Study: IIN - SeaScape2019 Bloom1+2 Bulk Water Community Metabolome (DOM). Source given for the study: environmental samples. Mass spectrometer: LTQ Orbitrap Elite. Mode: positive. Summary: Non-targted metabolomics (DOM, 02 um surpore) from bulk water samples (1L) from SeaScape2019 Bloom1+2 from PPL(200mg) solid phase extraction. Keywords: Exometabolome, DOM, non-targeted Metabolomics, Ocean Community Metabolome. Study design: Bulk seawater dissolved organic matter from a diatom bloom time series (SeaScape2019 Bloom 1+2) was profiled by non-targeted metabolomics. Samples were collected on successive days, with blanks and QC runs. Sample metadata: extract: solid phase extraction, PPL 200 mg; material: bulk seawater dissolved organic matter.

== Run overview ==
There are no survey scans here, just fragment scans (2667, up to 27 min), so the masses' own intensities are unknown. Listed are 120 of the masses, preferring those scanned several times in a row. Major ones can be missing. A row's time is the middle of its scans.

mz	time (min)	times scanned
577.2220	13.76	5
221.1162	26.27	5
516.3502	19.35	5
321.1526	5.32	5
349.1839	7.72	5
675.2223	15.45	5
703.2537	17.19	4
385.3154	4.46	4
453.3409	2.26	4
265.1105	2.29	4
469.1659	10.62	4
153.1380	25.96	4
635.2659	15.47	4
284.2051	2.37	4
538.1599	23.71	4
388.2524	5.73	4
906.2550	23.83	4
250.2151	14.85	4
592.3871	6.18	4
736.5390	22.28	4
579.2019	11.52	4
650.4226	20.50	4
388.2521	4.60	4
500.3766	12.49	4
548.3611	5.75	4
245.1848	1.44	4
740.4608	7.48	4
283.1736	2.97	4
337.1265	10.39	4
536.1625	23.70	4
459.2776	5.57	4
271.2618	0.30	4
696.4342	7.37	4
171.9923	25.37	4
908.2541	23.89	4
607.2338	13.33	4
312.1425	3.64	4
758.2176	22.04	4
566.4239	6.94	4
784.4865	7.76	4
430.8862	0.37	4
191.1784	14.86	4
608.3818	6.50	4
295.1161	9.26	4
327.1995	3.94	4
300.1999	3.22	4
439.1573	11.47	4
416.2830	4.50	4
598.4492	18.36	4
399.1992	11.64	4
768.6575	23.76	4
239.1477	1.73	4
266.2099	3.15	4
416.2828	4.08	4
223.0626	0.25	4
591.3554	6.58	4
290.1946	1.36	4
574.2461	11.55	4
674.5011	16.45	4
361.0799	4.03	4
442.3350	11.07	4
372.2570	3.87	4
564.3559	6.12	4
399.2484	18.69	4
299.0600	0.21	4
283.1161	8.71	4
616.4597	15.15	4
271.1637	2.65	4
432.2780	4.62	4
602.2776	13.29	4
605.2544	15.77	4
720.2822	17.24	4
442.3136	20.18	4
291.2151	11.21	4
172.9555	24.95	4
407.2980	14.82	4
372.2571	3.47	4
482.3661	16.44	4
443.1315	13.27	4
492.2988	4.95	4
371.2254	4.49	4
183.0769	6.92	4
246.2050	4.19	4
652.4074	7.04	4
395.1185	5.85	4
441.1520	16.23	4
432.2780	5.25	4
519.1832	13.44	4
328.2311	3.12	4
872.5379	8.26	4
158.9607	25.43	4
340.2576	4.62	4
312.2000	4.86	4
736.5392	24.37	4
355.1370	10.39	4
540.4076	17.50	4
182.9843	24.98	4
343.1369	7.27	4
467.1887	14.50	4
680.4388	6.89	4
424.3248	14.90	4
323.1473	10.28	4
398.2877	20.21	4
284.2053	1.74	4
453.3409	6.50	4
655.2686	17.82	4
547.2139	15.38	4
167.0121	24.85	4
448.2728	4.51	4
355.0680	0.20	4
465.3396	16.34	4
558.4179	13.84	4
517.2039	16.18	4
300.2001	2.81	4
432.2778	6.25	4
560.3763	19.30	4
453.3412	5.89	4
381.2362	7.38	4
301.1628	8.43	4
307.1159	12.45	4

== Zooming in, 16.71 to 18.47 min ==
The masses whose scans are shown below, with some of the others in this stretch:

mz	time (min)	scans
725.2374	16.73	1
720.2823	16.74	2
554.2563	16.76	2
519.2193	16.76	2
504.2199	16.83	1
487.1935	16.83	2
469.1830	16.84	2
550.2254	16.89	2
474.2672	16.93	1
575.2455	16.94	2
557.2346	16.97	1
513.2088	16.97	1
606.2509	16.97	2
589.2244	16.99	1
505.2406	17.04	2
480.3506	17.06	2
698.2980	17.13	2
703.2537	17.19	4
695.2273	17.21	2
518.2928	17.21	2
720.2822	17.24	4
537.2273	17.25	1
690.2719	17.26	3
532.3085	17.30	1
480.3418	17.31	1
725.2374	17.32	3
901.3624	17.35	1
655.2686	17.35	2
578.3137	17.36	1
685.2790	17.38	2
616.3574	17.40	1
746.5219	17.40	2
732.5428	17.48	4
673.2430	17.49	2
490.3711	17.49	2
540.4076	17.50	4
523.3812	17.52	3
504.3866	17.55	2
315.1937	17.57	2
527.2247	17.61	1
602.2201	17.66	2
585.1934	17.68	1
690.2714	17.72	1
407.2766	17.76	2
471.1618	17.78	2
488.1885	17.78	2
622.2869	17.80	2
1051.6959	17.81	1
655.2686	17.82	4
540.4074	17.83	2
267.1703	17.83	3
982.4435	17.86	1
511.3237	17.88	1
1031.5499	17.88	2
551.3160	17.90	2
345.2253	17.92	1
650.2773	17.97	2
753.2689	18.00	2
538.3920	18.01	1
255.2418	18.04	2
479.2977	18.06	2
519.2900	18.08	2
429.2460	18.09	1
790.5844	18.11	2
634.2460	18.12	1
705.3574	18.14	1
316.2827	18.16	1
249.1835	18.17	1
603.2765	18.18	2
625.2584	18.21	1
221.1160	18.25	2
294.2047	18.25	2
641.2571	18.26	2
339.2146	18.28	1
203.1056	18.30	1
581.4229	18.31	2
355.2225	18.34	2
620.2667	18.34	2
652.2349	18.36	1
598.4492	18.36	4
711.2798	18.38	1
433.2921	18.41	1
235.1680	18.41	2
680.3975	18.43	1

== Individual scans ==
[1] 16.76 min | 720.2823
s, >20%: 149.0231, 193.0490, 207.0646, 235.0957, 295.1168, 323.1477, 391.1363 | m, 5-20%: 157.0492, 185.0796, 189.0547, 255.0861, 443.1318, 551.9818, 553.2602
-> Likely formula C35H42O15 ([M+NH4]+, ion C35H46NO15+).
Fragment ions: 149.0231 C8H5O3+; 157.0492 C7H9O4+; 185.0796 C9H13O4+; 189.0547 C11H9O3+; 193.0490 C10H9O4+; 207.0646 C11H11O4+; 235.0957 C13H15O4+; 255.0861 C12H15O6+; 295.1168 C15H19O6+; 323.1477 C17H23O6+; 391.1363 C20H23O8+; 443.1318 C23H23O9+

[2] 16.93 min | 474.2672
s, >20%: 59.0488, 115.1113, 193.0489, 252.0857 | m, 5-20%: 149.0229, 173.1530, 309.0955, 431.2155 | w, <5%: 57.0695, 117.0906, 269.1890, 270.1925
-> Ion formula probably C23H40NO9+.
Fragment ions: 57.0695 C4H9+; 59.0488 C3H7O+; 115.1113 C7H15O+; 117.0906 C6H13O2+; 149.0229 C8H5O3+; 173.1530 C10H21O2+; 193.0489 C10H9O4+; 252.0857 C12H14NO5+

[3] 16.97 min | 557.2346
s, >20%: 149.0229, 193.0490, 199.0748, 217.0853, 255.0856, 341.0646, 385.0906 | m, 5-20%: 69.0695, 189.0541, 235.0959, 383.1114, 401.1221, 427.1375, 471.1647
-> Ion formula probably C30H37O10+.
Fragment ions: 69.0695 C5H9+; 149.0229 C8H5O3+; 189.0541 C11H9O3+; 193.0490 C10H9O4+; 199.0748 C13H11O2+; 217.0853 C13H13O3+; 235.0959 C13H15O4+; 255.0856 C12H15O6+; 341.0646 C18H13O7+; 383.1114 C21H19O7+ loss of C9H18O3; 385.0906 C20H17O8+ loss of C10H20O2; 401.1221 C21H21O8+ loss of C9H16O2; 427.1375 C23H23O8+ loss of C7H14O2; 471.1647 C25H27O9+ loss of C5H10O

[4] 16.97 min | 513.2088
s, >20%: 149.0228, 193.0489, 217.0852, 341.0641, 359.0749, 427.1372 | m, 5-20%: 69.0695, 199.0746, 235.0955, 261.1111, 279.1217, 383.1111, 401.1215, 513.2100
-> Ion formula probably C28H33O9+.
Fragment ions: 69.0695 C5H9+; 149.0228 C8H5O3+; 193.0489 C10H9O4+; 199.0746 C13H11O2+; 217.0852 C13H13O3+; 235.0955 C13H15O4+; 261.1111 C15H17O4+; 279.1217 C15H19O5+; 341.0641 C18H13O7+ loss of C10H20O2; 359.0749 C18H15O8+ loss of C10H18O; 383.1111 C21H19O7+ loss of C7H14O2; 401.1215 C21H21O8+ loss of C7H12O; 427.1372 C23H23O8+ loss of C5H10O; 513.2100 C28H33O9+ (precursor)

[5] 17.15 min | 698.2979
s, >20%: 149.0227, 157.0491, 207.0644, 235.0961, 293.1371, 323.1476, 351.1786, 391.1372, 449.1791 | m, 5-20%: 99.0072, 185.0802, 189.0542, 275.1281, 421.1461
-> Likely formula C33H44O15 ([M+NH4]+, ion C33H48NO15+).
Fragment ions: 99.0072 C4H3O3+; 149.0227 C8H5O3+; 157.0491 C7H9O4+; 185.0802 C9H13O4+; 189.0542 C11H9O3+; 207.0644 C11H11O4+; 235.0961 C13H15O4+; 293.1371 C16H21O5+; 323.1476 C17H23O6+; 351.1786 C19H27O6+; 391.1372 C20H23O8+; 449.1791 C23H29O9+

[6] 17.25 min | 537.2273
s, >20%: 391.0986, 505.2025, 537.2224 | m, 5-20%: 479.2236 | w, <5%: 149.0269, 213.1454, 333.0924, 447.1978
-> Mass differences fit CH4O to 505.2025.

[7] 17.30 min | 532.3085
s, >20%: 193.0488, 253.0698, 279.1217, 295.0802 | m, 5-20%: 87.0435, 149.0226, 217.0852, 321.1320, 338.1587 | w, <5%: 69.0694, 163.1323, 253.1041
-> Ion formula probably C26H46NO10+.
Fragment ions: 69.0694 C5H9+; 87.0435 C4H7O2+; 149.0226 C8H5O3+; 163.1323 C8H19O3+; 193.0488 C10H9O4+; 217.0852 C13H13O3+; 253.0698 C12H13O6+; 279.1217 C15H19O5+

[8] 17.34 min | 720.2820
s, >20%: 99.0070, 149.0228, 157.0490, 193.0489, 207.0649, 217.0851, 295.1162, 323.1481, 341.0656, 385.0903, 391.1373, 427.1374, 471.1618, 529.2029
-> Likely formula C35H42O15 ([M+NH4]+, ion C35H46NO15+).
Fragment ions: 99.0070 C4H3O3+; 149.0228 C8H5O3+; 157.0490 C7H9O4+; 193.0489 C10H9O4+; 207.0649 C11H11O4+; 217.0851 C13H13O3+; 295.1162 C15H19O6+; 323.1481 C17H23O6+; 341.0656 C18H13O7+; 385.0903 C20H17O8+; 391.1373 C20H23O8+; 427.1374 C23H23O8+

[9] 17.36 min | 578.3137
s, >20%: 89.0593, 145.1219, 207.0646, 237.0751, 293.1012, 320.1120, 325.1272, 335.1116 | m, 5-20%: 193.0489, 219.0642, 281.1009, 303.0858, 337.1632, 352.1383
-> Fragments with one fitting formula: 145.1219 C8H17O2+, 89.0593 C4H9O2+. Commonly read as 89.0593 (polyethylene glycol unit), though other structures fit.

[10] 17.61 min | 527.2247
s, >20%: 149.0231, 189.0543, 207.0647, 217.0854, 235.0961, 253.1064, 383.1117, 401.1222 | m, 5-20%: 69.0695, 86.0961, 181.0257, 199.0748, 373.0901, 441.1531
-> Fragments with one fitting formula: 86.0961 C5H12N+, 69.0695 C5H9+.

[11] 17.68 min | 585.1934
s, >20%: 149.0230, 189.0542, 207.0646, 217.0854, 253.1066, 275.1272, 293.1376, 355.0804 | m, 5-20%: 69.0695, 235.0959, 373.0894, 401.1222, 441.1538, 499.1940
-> Ion formula probably C30H33O12+.
Fragment ions: 69.0695 C5H9+; 149.0230 C8H5O3+; 189.0542 C11H9O3+; 207.0646 C11H11O4+; 217.0854 C13H13O3+; 235.0959 C13H15O4+; 253.1066 C13H17O5+; 275.1272 C16H19O4+; 293.1376 C16H21O5+; 355.0804 C19H15O7+; 373.0894 C19H17O8+; 401.1222 C21H21O8+ loss of C9H12O4; 441.1538 C24H25O8+ loss of C6H8O4; 499.1940 C27H31O9+ loss of C3H2O3

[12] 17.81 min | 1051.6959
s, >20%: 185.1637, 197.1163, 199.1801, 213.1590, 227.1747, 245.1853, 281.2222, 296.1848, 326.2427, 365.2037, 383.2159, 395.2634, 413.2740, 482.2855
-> No annotation.

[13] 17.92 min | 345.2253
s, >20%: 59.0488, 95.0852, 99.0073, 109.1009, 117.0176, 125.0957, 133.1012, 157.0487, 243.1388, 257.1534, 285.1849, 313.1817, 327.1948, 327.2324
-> Ion formula probably C18H33O6+.
Fragment ions: 59.0488 C3H7O+; 95.0852 C7H11+; 99.0073 C4H3O3+; 109.1009 C8H13+; 117.0176 C4H5O4+; 125.0957 C8H13O+; 133.1012 C10H13+; 157.0487 C7H9O4+ loss of C11H24O2; 257.1534 C17H21O2+

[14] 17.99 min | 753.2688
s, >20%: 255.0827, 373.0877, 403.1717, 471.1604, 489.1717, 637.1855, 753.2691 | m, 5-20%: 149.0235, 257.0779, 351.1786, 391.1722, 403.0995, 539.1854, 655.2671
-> Likely formula C37H46O15 ([M+Na]+, ion C37H46NaO15+).
Fragment ions: 149.0235 C8H5O3+; 255.0827 C10H16NaO6+; 257.0779 C13H14NaO4+; 351.1786 C19H27O6+; 373.0877 C17H18NaO8+; 391.1722 C19H28NaO7+; 403.0995 C18H20NaO9+; 403.1717 C20H28NaO7+; 471.1604 C23H28NaO9+; 489.1717 C23H30NaO10+; 539.1854 C27H32NaO10+; 637.1855 C31H34NaO13+ loss of C6H12O2; 753.2691 C37H46NaO15+ (precursor)

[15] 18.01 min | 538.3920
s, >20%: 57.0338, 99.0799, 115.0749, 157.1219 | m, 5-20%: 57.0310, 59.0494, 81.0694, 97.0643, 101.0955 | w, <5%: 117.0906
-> Likely formula C27H52O9 ([M+NH4]+, ion C27H56NO9+). Likely class: Organooxygen compounds.
Fragment ions: 57.0338 C3H5O+; 59.0494 C3H7O+; 81.0694 C6H9+; 97.0643 C6H9O+; 99.0799 C6H11O+; 101.0955 C6H13O+; 115.0749 C6H11O2+; 157.1219 C9H17O2+

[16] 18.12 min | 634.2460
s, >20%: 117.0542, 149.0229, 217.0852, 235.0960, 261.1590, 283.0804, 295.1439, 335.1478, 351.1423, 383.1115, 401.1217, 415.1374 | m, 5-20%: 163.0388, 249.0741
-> Likely formula C31H36O13 ([M+NH4]+, ion C31H40NO13+).
Fragment ions: 117.0542 C5H9O3+; 149.0229 C8H5O3+; 163.0388 C9H7O3+; 217.0852 C13H13O3+; 235.0960 C13H15O4+; 249.0741 C13H13O5+; 283.0804 C13H15O7+; 335.1478 C18H23O6+; 351.1423 C18H23O7+; 383.1115 C21H19O7+; 401.1217 C21H21O8+; 415.1374 C22H23O8+

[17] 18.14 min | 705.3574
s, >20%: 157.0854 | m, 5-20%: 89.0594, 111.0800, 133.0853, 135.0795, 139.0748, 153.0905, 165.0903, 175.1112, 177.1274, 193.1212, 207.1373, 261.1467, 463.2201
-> Fragments with one fitting formula: 157.0854 C8H13O3+, 135.0795 C9H11O+, 133.0853 C6H13O3+, 111.0800 C7H11O+, 89.0594 C4H9O2+.

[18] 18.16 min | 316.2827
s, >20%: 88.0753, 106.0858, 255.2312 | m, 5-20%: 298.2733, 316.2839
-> [M+H]+ of C18H37NO3; probably N,N-bis(2-hydroxyethyl)tetradecanamide, CCCCCCCCCCCCCC(=O)N(CCO)CCO or a near isomer. Likely class: Fatty Acyls.
Fragment ions: 88.0753 C4H10NO+; 106.0858 C4H12NO2+; 255.2312 C16H31O2+ loss of C2H7NO; 298.2733 C18H36NO2+ loss of H2O; 316.2839 C18H38NO3+ (precursor)

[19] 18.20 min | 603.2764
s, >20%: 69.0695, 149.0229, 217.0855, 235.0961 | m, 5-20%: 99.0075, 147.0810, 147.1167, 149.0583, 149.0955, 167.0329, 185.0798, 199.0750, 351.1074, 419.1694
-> Ion formula probably C32H43O11+.
Fragment ions: 69.0695 C5H9+; 99.0075 C4H3O3+; 147.1167 C11H15+; 149.0229 C8H5O3+; 149.0583 C9H9O2+; 149.0955 C10H13O+; 167.0329 C8H7O4+; 185.0798 C9H13O4+; 199.0750 C13H11O2+; 217.0855 C13H13O3+; 235.0961 C13H15O4+; 351.1074 C17H19O8+; 419.1694 C22H27O8+ loss of C10H16O3

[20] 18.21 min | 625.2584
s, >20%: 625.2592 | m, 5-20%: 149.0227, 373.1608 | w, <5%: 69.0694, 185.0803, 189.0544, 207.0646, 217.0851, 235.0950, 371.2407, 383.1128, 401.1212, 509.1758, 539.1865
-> Likely formula C32H42O11 ([M+Na]+, ion C32H42NaO11+).
Fragment ions: 69.0694 C5H9+; 149.0227 C8H5O3+; 185.0803 C9H13O4+; 189.0544 C11H9O3+; 207.0646 C11H11O4+; 217.0851 C13H13O3+; 235.0950 C13H15O4+; 371.2407 C20H35O6+; 373.1608 C19H26NaO6+; 401.1212 C21H21O8+; 509.1758 C26H30NaO9+ loss of C6H12O2; 539.1865 C27H32NaO10+ loss of C5H10O; 625.2592 C32H42NaO11+ (precursor)

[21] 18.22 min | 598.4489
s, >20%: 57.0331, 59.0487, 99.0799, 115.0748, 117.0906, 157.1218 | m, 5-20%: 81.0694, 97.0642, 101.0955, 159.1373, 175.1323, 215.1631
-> Likely formula C30H60O10 ([M+NH4]+, ion C30H64NO10+). Likely class: Organooxygen compounds.
Fragment ions: 57.0331 C3H5O+; 59.0487 C3H7O+; 81.0694 C6H9+; 97.0642 C6H9O+; 99.0799 C6H11O+; 101.0955 C6H13O+; 115.0748 C6H11O2+; 117.0906 C6H13O2+; 157.1218 C9H17O2+; 159.1373 C9H19O2+; 175.1323 C9H19O3+; 215.1631 C12H23O3+
Candidates for C30H60O10 [M+NH4]+, with the chance of each: 0.18 C=CCOCC(C)OCC(C)OCC(C)OCC(C)OCC(C)OCC(C)OCC(C)OCC(C)OCC(C)O (in silico); 0.05 C=CCOC(C)COC(C)COC(C)COC(C)COC(C)COC(C)COC(C)COC(C)COC(C)CO (in silico); 0.77 not listed

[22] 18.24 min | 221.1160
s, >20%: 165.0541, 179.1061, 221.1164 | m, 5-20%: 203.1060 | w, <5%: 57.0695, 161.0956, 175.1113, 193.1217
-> Ion formula C13H17O3+; adduct and structure open.
Fragment ions: 161.0956 C11H13O+ loss of C2H4O2; 165.0541 C9H9O3+ loss of C4H8; 179.1061 C11H15O2+ loss of C2H2O; 193.1217 C12H17O2+ loss of CO; 203.1060 C13H15O2+ loss of H2O; 221.1164 C13H17O3+ (precursor)

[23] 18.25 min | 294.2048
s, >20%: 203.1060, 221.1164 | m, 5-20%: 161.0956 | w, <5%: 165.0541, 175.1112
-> Ion formula C17H28NO3+; adduct and structure open. Likely class: Benzene and substituted derivatives.
Fragment ions: 161.0956 C11H13O+ loss of C6H15NO2; 165.0541 C9H9O3+ loss of C8H19N; 175.1112 C12H15O+ loss of C5H13NO2; 221.1164 C13H17O3+ loss of C4H11N

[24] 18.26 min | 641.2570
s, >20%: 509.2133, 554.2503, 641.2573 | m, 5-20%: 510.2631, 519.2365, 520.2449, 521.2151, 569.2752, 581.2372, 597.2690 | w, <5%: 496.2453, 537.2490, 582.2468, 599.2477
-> Ranked ion formulas (unconfirmed): C35H37N4O8+, score 0.32. Mass differences fit C2H4O2 to 581.2372.

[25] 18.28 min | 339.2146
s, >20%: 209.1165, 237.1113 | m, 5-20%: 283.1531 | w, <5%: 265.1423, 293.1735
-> Ion formula C19H31O5+; adduct and structure open. Likely class: Carboxylic acids and derivatives.
Fragment ions: 209.1165 C12H17O3+ loss of C7H14O2; 237.1113 C13H17O4+ loss of C6H14O; 283.1531 C15H23O5+ loss of C4H8; 293.1735 C17H25O4+ loss of C2H6O

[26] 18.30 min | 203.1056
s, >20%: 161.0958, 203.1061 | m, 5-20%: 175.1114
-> Ion formula C13H15O2+; adduct and structure open.
Fragment ions: 161.0958 C11H13O+ loss of C2H2O; 175.1114 C12H15O+ loss of CO; 203.1061 C13H15O2+ (precursor)

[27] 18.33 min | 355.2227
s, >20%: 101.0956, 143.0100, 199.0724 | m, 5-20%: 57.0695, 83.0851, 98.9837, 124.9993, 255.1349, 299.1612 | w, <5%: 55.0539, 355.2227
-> Likely formula C16H35O6P ([M+H]+, ion C16H36O6P+).
Fragment ions: 55.0539 C4H7+; 57.0695 C4H9+; 83.0851 C6H11+; 98.9837 H4O4P+; 101.0956 C6H13O+; 124.9993 C2H6O4P+; 143.0100 C2H8O5P+; 199.0724 C6H16O5P+ loss of C10H20O; 255.1349 C10H24O5P+ loss of C6H12O; 299.1612 C12H28O6P+ loss of C4H8; 355.2227 C16H36O6P+ (precursor)
Candidates for C16H35O6P [M+H]+, with the chance of each: 0.22 CCCCOCCOP(=O)(OCCCC)OCCOCCCC (in silico); 0.78 not listed

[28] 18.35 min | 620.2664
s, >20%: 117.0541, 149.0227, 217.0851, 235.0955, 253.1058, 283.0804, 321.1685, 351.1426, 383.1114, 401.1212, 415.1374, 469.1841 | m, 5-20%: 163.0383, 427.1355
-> Likely formula C31H38O12 ([M+NH4]+, ion C31H42NO12+).
Fragment ions: 117.0541 C5H9O3+; 149.0227 C8H5O3+; 163.0383 C9H7O3+; 217.0851 C13H13O3+; 235.0955 C13H15O4+; 253.1058 C13H17O5+; 283.0804 C13H15O7+; 321.1685 C18H25O5+; 351.1426 C18H23O7+; 383.1114 C21H19O7+; 401.1212 C21H21O8+; 415.1374 C22H23O8+; 469.1841 C26H29O8+ loss of C5H13NO4

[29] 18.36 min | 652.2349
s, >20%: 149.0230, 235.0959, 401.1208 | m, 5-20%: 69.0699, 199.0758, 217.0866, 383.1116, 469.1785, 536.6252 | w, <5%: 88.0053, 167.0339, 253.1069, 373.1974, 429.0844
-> Likely formula C34H34O12 ([M+NH4]+, ion C34H38NO12+). Likely class: Carboxylic acids and derivatives.
Fragment ions: 69.0699 C5H9+; 149.0230 C8H5O3+; 235.0959 C13H15O4+; 383.1116 C21H19O7+; 401.1208 C21H21O8+; 469.1785 C33H25O3+

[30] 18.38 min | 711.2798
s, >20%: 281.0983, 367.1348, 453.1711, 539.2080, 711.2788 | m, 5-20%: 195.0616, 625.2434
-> Ion formula C32H48NaO16+; adduct and structure open.
Fragment ions: 195.0616 C8H12NaO4+; 281.0983 C12H18NaO6+; 367.1348 C16H24NaO8+; 453.1711 C20H30NaO10+; 539.2080 C24H36NaO12+ loss of C8H12O4; 625.2434 C28H42NaO14+ loss of C4H6O2; 711.2788 C32H48NaO16+ (precursor)

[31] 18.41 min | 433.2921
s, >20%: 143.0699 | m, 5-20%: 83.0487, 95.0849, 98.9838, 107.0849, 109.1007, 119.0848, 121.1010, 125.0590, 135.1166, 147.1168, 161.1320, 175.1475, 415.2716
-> Ion formula C26H41O5+; adduct and structure open.
Fragment ions: 83.0487 C5H7O+; 95.0849 C7H11+; 107.0849 C8H11+; 109.1007 C8H13+; 119.0848 C9H11+; 121.1010 C9H13+; 125.0590 C7H9O2+; 135.1166 C10H15+; 143.0699 C7H11O3+; 147.1168 C11H15+; 161.1320 C12H17+; 175.1475 C13H19+

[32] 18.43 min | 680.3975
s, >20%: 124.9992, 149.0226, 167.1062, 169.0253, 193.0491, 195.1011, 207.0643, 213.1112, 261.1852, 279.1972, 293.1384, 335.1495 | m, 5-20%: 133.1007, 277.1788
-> Ion formula C36H58NO11+; adduct and structure open.
Fragment ions: 133.1007 C10H13+; 149.0226 C8H5O3+; 167.1062 C10H15O2+; 193.0491 C10H9O4+; 195.1011 C11H15O3+; 207.0643 C11H11O4+; 213.1112 C11H17O4+; 277.1788 C17H25O3+; 279.1972 C20H25N+•; 293.1384 C16H21O5+; 335.1495 C21H21NO3+•

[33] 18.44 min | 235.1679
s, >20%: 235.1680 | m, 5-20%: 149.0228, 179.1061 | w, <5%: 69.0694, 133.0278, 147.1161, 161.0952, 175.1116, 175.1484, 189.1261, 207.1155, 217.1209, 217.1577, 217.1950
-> Likely formula C15H22O2 ([M+H]+, ion C15H23O2+).

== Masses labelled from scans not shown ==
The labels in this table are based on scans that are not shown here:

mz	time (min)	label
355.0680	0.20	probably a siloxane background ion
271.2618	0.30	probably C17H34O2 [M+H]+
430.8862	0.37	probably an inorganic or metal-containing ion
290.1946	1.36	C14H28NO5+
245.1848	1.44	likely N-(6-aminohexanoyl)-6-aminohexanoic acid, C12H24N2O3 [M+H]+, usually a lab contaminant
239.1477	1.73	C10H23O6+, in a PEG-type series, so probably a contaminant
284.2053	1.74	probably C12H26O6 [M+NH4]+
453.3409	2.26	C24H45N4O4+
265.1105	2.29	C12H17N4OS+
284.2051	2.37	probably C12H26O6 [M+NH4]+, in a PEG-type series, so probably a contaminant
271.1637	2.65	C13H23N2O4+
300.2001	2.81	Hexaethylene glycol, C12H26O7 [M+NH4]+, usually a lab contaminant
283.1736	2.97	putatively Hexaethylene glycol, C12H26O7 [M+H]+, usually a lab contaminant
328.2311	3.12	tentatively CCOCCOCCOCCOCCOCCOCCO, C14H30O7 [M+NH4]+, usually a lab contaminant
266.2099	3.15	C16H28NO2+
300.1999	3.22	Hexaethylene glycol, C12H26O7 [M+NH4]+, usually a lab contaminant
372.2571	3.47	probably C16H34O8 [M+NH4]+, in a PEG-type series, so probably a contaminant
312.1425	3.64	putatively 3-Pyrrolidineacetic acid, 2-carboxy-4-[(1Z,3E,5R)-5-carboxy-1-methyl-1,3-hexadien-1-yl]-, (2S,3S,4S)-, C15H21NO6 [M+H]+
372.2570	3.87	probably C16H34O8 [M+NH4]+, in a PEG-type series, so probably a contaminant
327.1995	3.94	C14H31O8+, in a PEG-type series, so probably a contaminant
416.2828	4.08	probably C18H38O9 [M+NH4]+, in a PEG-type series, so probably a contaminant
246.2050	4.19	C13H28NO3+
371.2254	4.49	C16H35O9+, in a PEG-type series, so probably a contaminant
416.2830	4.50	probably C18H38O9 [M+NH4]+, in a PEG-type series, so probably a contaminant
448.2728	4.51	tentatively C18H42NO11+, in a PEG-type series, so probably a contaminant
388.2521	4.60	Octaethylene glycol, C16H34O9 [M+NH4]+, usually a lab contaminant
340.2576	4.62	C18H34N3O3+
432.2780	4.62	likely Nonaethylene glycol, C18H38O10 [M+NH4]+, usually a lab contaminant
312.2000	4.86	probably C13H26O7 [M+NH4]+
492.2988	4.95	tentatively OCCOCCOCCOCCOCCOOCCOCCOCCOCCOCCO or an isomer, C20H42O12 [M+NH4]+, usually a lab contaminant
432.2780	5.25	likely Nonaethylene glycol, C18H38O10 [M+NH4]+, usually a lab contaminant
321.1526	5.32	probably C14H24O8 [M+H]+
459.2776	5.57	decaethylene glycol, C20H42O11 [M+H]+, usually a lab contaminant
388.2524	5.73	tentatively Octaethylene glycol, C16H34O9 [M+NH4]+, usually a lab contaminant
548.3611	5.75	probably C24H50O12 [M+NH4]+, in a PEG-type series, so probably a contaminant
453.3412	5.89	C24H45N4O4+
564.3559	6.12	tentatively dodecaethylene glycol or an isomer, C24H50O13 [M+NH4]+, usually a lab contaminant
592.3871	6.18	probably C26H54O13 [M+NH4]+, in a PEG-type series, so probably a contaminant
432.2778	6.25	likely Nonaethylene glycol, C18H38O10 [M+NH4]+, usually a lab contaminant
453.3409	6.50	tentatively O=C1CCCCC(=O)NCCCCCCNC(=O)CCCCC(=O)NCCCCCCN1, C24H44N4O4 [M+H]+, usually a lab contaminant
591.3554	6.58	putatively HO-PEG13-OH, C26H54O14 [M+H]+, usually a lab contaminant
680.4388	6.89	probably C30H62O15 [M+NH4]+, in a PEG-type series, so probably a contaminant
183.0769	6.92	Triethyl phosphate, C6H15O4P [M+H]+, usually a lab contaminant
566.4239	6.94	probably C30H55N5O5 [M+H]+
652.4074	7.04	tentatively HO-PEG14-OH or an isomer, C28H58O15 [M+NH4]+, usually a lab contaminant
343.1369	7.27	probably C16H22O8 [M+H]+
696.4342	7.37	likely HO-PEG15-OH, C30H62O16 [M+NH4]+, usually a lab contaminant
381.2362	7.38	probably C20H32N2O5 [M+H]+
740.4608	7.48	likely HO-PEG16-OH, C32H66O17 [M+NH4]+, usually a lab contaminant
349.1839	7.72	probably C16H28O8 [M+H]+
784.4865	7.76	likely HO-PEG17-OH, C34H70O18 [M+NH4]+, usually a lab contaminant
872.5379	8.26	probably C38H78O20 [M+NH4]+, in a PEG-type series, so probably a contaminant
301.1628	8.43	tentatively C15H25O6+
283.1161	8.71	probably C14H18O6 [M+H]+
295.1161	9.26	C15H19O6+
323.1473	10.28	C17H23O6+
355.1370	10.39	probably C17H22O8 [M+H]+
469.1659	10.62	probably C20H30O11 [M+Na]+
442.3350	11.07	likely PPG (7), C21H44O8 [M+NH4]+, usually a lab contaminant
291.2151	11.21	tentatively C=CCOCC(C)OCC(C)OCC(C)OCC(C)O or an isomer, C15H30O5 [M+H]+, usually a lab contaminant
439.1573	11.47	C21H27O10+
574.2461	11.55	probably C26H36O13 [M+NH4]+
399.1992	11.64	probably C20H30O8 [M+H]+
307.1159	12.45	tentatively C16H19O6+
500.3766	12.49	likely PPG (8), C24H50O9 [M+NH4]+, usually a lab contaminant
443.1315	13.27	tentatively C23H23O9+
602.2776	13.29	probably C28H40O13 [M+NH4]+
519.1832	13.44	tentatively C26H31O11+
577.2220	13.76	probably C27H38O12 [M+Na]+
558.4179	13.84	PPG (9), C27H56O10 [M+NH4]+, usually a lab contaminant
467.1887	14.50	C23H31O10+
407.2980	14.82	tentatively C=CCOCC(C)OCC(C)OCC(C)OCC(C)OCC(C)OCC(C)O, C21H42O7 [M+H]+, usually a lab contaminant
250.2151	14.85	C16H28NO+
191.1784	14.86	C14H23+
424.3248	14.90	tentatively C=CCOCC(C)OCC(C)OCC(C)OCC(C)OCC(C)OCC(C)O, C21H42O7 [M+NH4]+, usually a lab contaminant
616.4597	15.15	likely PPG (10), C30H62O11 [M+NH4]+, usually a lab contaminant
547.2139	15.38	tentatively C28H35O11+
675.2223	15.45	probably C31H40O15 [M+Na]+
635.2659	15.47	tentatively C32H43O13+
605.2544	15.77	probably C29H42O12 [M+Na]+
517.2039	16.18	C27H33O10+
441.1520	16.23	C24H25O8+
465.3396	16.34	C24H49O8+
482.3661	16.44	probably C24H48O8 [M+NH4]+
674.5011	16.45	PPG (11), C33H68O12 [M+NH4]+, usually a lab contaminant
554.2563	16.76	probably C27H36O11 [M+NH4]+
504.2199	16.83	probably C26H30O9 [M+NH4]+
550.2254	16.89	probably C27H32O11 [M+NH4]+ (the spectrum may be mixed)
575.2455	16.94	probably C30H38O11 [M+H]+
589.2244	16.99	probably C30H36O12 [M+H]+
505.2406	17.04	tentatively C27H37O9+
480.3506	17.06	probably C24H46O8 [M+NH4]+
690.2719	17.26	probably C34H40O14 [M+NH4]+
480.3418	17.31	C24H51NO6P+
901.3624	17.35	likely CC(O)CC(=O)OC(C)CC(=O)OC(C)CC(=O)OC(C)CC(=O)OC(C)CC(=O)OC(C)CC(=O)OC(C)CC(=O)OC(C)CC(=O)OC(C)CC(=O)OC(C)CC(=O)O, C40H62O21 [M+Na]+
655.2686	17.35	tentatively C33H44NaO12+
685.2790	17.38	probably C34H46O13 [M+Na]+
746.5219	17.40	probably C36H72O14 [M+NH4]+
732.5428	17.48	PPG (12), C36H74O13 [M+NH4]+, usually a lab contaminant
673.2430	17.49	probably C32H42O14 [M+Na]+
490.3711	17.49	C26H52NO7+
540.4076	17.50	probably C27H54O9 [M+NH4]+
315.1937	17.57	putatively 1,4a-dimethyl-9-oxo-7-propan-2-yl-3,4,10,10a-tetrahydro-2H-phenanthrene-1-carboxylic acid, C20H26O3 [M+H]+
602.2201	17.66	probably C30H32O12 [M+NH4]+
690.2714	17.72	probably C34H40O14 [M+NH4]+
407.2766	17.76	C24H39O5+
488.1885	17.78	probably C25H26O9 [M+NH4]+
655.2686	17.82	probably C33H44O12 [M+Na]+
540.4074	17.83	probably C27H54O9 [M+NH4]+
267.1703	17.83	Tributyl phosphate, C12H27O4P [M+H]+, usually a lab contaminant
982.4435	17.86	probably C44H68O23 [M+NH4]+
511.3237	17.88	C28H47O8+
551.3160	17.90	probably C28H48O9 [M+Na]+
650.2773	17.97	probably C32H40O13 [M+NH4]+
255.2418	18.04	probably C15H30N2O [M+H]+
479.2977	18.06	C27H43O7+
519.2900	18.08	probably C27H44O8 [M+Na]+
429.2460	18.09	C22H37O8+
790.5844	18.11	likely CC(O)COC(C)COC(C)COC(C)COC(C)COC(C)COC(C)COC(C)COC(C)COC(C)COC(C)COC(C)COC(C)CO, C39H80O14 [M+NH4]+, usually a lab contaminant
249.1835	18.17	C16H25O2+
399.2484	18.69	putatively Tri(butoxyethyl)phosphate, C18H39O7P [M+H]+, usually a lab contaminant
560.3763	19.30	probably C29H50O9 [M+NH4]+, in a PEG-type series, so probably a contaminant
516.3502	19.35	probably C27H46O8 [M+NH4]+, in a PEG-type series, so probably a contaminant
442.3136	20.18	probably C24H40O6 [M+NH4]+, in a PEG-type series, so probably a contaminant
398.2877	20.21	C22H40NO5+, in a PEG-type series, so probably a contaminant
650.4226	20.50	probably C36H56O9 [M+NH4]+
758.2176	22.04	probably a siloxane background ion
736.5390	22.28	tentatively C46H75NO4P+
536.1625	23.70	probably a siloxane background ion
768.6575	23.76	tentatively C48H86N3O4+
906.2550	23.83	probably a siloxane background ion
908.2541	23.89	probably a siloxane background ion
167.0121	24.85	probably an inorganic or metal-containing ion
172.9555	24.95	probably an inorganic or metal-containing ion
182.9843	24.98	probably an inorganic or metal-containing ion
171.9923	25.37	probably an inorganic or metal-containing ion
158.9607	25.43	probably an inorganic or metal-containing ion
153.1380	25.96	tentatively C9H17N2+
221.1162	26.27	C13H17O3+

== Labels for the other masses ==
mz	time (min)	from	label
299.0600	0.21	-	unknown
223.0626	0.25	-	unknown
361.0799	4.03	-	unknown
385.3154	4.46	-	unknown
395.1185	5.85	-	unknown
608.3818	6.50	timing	probably [M+NH4]+ of the molecule that gives 591.3554 (putatively HO-PEG13-OH), usually a lab contaminant
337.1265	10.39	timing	probably [M+H-H2O]+ of the molecule that gives 355.1370 (C17H22O8)
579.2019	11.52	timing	probably [M+Na]+ of the molecule that gives 574.2461 (C26H36O13)
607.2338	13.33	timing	probably [M+Na]+ of the molecule that gives 602.2776 (C28H40O13)
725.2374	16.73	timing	probably [M+Na]+ of the molecule that gives 720.2823 (C35H42O15)
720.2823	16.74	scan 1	probably C35H42O15 [M+NH4]+
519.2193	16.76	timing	probably [M+H-H2O]+ of the molecule that gives 554.2563 (C27H36O11)
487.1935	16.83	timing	probably [M+H]+ of the molecule that gives 504.2199 (C26H30O9)
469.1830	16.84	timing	probably [M+H-H2O]+ of the molecule that gives 504.2199 (C26H30O9)
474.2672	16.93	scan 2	tentatively C23H40NO9+
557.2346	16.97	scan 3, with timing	probably [M+H-H2O]+ of the molecule that gives 575.2455 (C30H38O11)
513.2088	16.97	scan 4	tentatively C28H33O9+
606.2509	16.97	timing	probably [M+NH4]+ of the molecule that gives 589.2244 (C30H36O12)
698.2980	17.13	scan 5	probably C33H44O15 [M+NH4]+
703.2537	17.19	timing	probably [M+Na]+ of the molecule that gives 698.2980 (C33H44O15)
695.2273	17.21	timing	probably [M+Na]+ of the molecule that gives 690.2719 (C34H40O14)
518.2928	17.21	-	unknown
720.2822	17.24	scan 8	probably C35H42O15 [M+NH4]+
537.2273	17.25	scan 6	unknown
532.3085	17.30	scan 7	tentatively C26H46NO10+
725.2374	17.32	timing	probably [M+Na]+ of the molecule that gives 720.2822 (C35H42O15)
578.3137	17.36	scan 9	unknown
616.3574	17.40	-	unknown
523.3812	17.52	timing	probably [M+H]+ of the molecule that gives 540.4076 (C27H54O9)
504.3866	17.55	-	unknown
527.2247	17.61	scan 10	unknown
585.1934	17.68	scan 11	tentatively C30H33O12+
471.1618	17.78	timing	probably [M+H]+ of the molecule that gives 488.1885 (C25H26O9)
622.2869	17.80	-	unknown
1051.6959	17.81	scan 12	unknown
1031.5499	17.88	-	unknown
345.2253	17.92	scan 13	tentatively C18H33O6+
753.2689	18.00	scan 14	probably C37H46O15 [M+Na]+
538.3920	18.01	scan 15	probably C27H52O9 [M+NH4]+
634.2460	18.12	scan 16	probably C31H36O13 [M+NH4]+
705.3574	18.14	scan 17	unknown
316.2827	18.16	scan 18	likely N,N-bis(2-hydroxyethyl)tetradecanamide or an isomer, C18H37NO3 [M+H]+, usually a lab contaminant
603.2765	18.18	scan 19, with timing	probably [M+H]+ of the molecule that gives 625.2584 (C32H42O11)
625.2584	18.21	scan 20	probably C32H42O11 [M+Na]+
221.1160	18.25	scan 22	C13H17O3+
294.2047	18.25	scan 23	C17H28NO3+
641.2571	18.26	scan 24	unknown
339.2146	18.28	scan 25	C19H31O5+
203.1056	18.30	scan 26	C13H15O2+
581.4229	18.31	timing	probably [M+H]+ of the molecule that gives 598.4492 (C30H60O10)
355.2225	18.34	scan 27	probably C16H35O6P [M+H]+
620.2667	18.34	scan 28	probably C31H38O12 [M+NH4]+
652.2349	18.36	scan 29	probably C34H34O12 [M+NH4]+
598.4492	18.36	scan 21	probably C30H60O10 [M+NH4]+
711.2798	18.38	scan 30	C32H48NaO16+
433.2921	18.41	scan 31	C26H41O5+
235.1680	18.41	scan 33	probably C15H22O2 [M+H]+
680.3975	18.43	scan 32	C36H58NO11+
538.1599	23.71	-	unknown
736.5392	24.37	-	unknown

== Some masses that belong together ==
- At 6.58 min, 2 masses probably come from one molecule, putatively HO-PEG13-OH (C26H54O14), usually a lab contaminant: 591.3554 [M+H]+ and 608.3818 [M+NH4]+.
- At 10.39 min, 2 masses probably come from one molecule, C17H22O8: 355.1370 [M+H]+ and 337.1265 [M+H-H2O]+.
- At 11.55 min, 2 masses probably come from one molecule, C26H36O13: 574.2461 [M+NH4]+ and 579.2019 [M+Na]+.
- At 13.29 min, 2 masses probably come from one molecule, C28H40O13: 602.2776 [M+NH4]+ and 607.2338 [M+Na]+.
- At 16.74 min, 2 masses probably come from one molecule, C35H42O15: 720.2823 [M+NH4]+ and 725.2374 [M+Na]+.
- At 16.76 min, 2 masses probably come from one molecule, C27H36O11: 554.2563 [M+NH4]+ and 519.2193 [M+H-H2O]+.
- At 16.83 min, 3 masses probably come from one molecule, C26H30O9: 504.2199 [M+NH4]+, 487.1935 [M+H]+ and 469.1830 [M+H-H2O]+.
- At 16.94 min, 2 masses probably come from one molecule, C30H38O11: 575.2455 [M+H]+ and 557.2346 [M+H-H2O]+.
- At 16.99 min, 2 masses probably come from one molecule, C30H36O12: 589.2244 [M+H]+ and 606.2509 [M+NH4]+.
- At 17.13 min, 2 masses probably come from one molecule, C33H44O15: 698.2980 [M+NH4]+ and 703.2537 [M+Na]+.
- At 17.24 min, 2 masses probably come from one molecule, C35H42O15: 720.2822 [M+NH4]+ and 725.2374 [M+Na]+.
- At 17.26 min, 2 masses probably come from one molecule, C34H40O14: 690.2719 [M+NH4]+ and 695.2273 [M+Na]+.
- At 17.50 min, 2 masses probably come from one molecule, C27H54O9: 540.4076 [M+NH4]+ and 523.3812 [M+H]+.
- At 17.78 min, 2 masses probably come from one molecule, C25H26O9: 488.1885 [M+NH4]+ and 471.1618 [M+H]+.
- At 18.21 min, 2 masses probably come from one molecule, C32H42O11: 625.2584 [M+Na]+ and 603.2765 [M+H]+.
- At 18.36 min, 2 masses probably come from one molecule, C30H60O10: 598.4492 [M+NH4]+ and 581.4229 [M+H]+.